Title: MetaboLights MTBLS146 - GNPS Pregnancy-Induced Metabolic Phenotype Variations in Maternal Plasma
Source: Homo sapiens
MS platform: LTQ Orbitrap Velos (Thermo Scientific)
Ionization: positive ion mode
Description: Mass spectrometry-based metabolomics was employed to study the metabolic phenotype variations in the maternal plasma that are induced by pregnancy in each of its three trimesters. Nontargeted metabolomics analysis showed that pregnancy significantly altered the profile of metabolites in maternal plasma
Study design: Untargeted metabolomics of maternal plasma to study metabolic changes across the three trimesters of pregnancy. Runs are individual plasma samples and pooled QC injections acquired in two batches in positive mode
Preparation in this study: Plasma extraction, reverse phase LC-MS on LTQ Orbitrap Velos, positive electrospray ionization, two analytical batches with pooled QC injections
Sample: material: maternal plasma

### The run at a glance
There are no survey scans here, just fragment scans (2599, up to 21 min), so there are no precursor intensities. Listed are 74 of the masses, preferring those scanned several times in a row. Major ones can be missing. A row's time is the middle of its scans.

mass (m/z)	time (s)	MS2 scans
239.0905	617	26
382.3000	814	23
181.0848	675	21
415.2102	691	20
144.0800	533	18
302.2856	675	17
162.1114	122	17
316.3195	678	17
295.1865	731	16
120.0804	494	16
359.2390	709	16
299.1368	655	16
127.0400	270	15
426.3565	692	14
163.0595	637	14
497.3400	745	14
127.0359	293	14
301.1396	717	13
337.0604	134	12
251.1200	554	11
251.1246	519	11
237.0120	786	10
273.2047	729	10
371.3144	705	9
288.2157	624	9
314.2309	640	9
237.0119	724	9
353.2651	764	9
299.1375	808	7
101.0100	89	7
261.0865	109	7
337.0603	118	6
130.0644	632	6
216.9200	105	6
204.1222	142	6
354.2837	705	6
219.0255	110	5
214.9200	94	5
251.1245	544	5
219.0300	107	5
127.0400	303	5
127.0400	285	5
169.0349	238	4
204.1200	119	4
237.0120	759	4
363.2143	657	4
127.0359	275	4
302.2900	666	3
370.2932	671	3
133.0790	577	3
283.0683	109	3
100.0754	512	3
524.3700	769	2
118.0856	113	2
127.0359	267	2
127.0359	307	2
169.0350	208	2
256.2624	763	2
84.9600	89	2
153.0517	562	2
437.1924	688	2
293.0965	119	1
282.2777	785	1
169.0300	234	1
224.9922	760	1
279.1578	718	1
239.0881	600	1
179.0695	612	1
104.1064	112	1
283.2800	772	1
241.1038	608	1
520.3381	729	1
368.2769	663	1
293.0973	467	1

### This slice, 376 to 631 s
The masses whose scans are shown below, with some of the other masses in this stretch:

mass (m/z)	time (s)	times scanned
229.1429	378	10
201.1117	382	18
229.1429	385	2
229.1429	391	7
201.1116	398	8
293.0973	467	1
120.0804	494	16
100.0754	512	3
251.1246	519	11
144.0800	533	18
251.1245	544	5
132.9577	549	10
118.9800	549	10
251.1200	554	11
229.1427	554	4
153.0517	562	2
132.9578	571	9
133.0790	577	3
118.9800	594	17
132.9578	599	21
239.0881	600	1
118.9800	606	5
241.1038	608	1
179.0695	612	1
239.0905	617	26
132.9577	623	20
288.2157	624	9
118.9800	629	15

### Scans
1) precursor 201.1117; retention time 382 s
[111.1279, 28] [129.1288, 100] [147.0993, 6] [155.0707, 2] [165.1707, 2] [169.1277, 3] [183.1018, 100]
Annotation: Tentative composition C10H17O4+. Confidence 0.52.
Fragment ions: 129.1288: C8H17O+ (loss of C2O3) | 183.1018: C10H15O3+ (loss of H2O)

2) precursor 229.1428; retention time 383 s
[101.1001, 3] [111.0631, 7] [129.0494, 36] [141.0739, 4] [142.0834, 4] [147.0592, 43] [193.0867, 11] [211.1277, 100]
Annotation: Tentative composition C12H21O4+. This scan alone may not settle the call. Much of the strong signal is not assigned to this ion.

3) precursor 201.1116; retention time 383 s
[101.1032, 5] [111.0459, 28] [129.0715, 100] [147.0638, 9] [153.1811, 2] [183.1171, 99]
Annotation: Tentative composition C10H17O4+. This scan alone may not settle the call. Much of the strong signal is not assigned to this ion.

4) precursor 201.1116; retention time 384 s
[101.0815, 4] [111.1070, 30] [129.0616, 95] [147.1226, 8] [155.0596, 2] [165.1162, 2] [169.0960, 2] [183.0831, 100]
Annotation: Tentative composition C10H17O4+. This scan alone may not settle the call. Much of the strong signal is not assigned to this ion.

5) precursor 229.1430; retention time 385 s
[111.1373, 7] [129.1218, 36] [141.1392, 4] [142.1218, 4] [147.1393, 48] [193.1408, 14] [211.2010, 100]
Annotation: Tentative composition C12H21O4+. This scan alone may not settle the call. Much of the strong signal is not assigned to this ion.

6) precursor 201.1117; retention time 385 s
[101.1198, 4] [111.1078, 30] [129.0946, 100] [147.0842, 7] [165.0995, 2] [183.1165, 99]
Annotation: Tentative composition C10H17O4+. This scan alone may not settle the call. Much of the strong signal is not assigned to this ion.

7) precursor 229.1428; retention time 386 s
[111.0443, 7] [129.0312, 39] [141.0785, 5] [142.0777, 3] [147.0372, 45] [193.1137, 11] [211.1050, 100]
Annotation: Tentative composition C12H21O4+. This scan alone may not settle the call. Much of the strong signal is not assigned to this ion.

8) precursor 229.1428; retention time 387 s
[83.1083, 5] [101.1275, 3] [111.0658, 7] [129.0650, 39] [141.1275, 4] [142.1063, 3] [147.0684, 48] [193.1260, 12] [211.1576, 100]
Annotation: Tentative composition C12H21O4+. This scan alone may not settle the call. Much of the strong signal is not assigned to this ion.

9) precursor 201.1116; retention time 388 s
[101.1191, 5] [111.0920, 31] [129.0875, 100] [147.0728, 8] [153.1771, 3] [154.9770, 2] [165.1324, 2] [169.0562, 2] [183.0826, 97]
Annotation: Tentative composition C10H17O4+. This scan alone may not settle the call. Much of the strong signal is not assigned to this ion.

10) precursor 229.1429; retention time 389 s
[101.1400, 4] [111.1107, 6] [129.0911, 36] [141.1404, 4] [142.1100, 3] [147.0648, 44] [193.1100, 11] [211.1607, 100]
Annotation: Tentative composition C12H21O4+. This scan alone may not settle the call. Much of the strong signal is not assigned to this ion.

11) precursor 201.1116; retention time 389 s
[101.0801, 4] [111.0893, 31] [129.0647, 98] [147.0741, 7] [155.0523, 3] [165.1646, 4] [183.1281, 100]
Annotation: Tentative composition C10H17O4+. This scan alone may not settle the call. Much of the strong signal is not assigned to this ion.

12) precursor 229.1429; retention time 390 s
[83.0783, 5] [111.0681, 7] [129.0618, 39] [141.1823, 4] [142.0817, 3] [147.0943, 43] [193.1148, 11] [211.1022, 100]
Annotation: Tentative composition C12H21O4+. This scan alone may not settle the call. Much of the strong signal is not assigned to this ion.

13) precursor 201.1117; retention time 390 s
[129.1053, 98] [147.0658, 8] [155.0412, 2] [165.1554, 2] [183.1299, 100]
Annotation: Tentative composition C10H17O4+. This scan alone may not settle the call. Much of the strong signal is not assigned to this ion.

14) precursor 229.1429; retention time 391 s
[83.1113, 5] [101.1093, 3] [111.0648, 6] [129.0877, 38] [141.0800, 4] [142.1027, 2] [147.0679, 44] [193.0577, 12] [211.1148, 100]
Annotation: Tentative composition C12H21O4+. This scan alone may not settle the call. Much of the strong signal is not assigned to this ion.

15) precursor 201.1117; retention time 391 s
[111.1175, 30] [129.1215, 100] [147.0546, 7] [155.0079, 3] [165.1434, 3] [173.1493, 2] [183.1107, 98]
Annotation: Tentative composition C10H17O4+. This scan alone may not settle the call. Much of the strong signal is not assigned to this ion.

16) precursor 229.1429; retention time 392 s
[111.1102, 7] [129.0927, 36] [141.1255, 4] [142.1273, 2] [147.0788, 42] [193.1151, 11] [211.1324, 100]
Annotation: Tentative composition C12H21O4+. This scan alone may not settle the call. Confidence 0.72.
Fragment ions: 211.1324: C12H19O3+ (loss of H2O)

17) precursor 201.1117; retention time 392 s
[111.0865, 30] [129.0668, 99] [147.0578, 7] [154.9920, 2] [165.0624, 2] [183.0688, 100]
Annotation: Tentative composition C10H17O4+. This scan alone may not settle the call. Much of the strong signal is not assigned to this ion.

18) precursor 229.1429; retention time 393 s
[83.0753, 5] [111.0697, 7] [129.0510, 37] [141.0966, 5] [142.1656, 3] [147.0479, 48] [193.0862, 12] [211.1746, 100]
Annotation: Tentative composition C12H21O4+. This scan alone may not settle the call. Much of the strong signal is not assigned to this ion.

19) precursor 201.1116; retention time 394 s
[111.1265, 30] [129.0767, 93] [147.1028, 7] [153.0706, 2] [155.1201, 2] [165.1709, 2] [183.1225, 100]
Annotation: Tentative composition C10H17O4+. This scan alone may not settle the call. Much of the strong signal is not assigned to this ion.

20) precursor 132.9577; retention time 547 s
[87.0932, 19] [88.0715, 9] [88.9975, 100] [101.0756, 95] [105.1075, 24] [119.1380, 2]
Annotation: Reads as inorganic or metal-containing ion. This scan alone may not settle the call. Confidence 0.77.

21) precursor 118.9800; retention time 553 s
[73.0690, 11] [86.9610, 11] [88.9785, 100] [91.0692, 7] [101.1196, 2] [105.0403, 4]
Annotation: Reads as inorganic or metal-containing ion. This scan alone may not settle the call. Confidence 0.78.

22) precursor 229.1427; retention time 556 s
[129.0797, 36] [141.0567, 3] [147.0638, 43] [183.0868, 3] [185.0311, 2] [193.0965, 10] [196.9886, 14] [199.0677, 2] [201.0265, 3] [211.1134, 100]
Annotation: Composition C12H21O4+; not identified further. This scan alone may not settle the call. Much of the strong signal is not assigned to this ion.

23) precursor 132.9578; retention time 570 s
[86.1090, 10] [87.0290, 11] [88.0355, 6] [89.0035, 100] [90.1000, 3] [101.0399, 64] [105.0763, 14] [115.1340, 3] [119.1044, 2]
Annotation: Reads as inorganic or metal-containing ion. This scan alone may not settle the call. Confidence 0.69.

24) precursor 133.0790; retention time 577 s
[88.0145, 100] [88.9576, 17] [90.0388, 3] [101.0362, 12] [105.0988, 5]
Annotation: Tentative composition C5H13N2S+. This scan alone may not settle the call. Much of the strong signal is not assigned to this ion.

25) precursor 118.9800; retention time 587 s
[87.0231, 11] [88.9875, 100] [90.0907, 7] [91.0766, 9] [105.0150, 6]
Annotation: Reads as inorganic or metal-containing ion. This scan alone may not settle the call. Confidence 0.78.

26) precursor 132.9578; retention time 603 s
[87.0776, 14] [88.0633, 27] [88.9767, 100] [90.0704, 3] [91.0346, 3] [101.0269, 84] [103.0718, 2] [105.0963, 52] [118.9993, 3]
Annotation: Reads as inorganic or metal-containing ion. This scan alone may not settle the call. Confidence 0.70.

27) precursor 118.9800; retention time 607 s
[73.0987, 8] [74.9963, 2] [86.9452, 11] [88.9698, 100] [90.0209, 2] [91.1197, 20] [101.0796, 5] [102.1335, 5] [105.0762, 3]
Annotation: Reads as inorganic or metal-containing ion. Confidence 0.80.

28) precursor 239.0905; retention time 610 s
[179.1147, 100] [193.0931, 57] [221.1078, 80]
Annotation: Tentative composition C12H15O5+. This scan alone may not settle the call. Much of the strong signal is not assigned to this ion.

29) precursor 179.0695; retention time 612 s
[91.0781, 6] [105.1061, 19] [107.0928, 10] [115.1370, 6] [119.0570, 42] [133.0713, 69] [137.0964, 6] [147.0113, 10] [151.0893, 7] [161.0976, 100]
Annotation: Tentative composition C10H11O3+. This scan alone may not settle the call. Much of the strong signal is not assigned to this ion.

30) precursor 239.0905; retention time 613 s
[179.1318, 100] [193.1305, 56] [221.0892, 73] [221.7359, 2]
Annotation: Tentative composition C12H15O5+. This scan alone may not settle the call. Much of the strong signal is not assigned to this ion.

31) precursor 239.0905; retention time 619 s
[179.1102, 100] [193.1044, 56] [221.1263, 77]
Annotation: Tentative composition C12H15O5+. This scan alone may not settle the call. Much of the strong signal is not assigned to this ion.

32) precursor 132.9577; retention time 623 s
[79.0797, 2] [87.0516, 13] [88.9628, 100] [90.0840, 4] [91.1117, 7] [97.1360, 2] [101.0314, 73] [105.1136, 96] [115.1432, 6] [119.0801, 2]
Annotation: Reads as inorganic or metal-containing ion. This scan alone may not settle the call. Confidence 0.65.

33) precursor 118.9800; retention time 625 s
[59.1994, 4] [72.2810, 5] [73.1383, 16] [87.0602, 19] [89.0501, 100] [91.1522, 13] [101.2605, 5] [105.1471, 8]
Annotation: Reads as inorganic or metal-containing ion. This scan alone may not settle the call. Confidence 0.78.

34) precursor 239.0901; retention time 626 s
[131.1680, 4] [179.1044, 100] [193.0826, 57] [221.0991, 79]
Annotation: Tentative composition C12H15O5+. This scan alone may not settle the call. Much of the strong signal is not assigned to this ion.

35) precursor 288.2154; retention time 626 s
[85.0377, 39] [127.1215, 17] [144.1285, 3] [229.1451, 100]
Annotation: Tentative composition C15H30NO4+. This scan alone may not settle the call. Confidence 0.80.
Fragment ions: 229.1451: C12H21O4+ (loss of C3H9N)

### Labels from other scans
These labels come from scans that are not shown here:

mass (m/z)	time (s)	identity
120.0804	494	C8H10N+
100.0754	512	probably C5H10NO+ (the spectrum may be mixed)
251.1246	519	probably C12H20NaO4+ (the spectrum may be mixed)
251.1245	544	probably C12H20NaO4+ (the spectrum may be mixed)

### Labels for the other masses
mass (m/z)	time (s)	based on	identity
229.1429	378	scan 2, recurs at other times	tentatively C12H21O4+ (the spectrum may be mixed) (perhaps background, or a peak's tail)
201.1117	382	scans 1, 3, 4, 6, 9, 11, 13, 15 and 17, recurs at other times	tentatively C10H17O4+ (perhaps background, or a peak's tail)
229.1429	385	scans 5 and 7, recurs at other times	tentatively C12H21O4+ (the spectrum may be mixed) (perhaps background, or a peak's tail)
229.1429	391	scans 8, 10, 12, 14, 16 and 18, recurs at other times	tentatively C12H21O4+ (the spectrum may be mixed) (perhaps background, or a peak's tail)
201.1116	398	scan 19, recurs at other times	tentatively C10H17O4+ (the spectrum may be mixed) (perhaps background, or a peak's tail)
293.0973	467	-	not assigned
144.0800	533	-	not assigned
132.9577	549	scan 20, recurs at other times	probably an inorganic or metal-containing ion (perhaps background, or a peak's tail)
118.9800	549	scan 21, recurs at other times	probably an inorganic or metal-containing ion (perhaps background, or a peak's tail)
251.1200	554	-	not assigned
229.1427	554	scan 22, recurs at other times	probably C12H21O4+ (the spectrum may be mixed) (perhaps background, or a peak's tail)
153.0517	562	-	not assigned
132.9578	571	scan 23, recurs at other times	probably an inorganic or metal-containing ion (perhaps background, or a peak's tail)
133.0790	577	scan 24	tentatively C5H13N2S+ (the spectrum may be mixed)
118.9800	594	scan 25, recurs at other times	probably an inorganic or metal-containing ion (perhaps background, or a peak's tail)
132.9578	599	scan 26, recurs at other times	probably an inorganic or metal-containing ion (perhaps background, or a peak's tail)
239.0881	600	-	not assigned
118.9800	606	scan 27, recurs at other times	probably an inorganic or metal-containing ion (perhaps background, or a peak's tail)
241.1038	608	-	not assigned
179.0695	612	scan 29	tentatively C10H11O3+ (the spectrum may be mixed)
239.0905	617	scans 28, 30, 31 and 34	tentatively C12H15O5+ (the spectrum may be mixed)
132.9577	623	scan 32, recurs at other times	probably an inorganic or metal-containing ion (perhaps background, or a peak's tail)
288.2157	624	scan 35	tentatively C15H30NO4+
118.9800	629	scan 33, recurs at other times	probably an inorganic or metal-containing ion (perhaps background, or a peak's tail)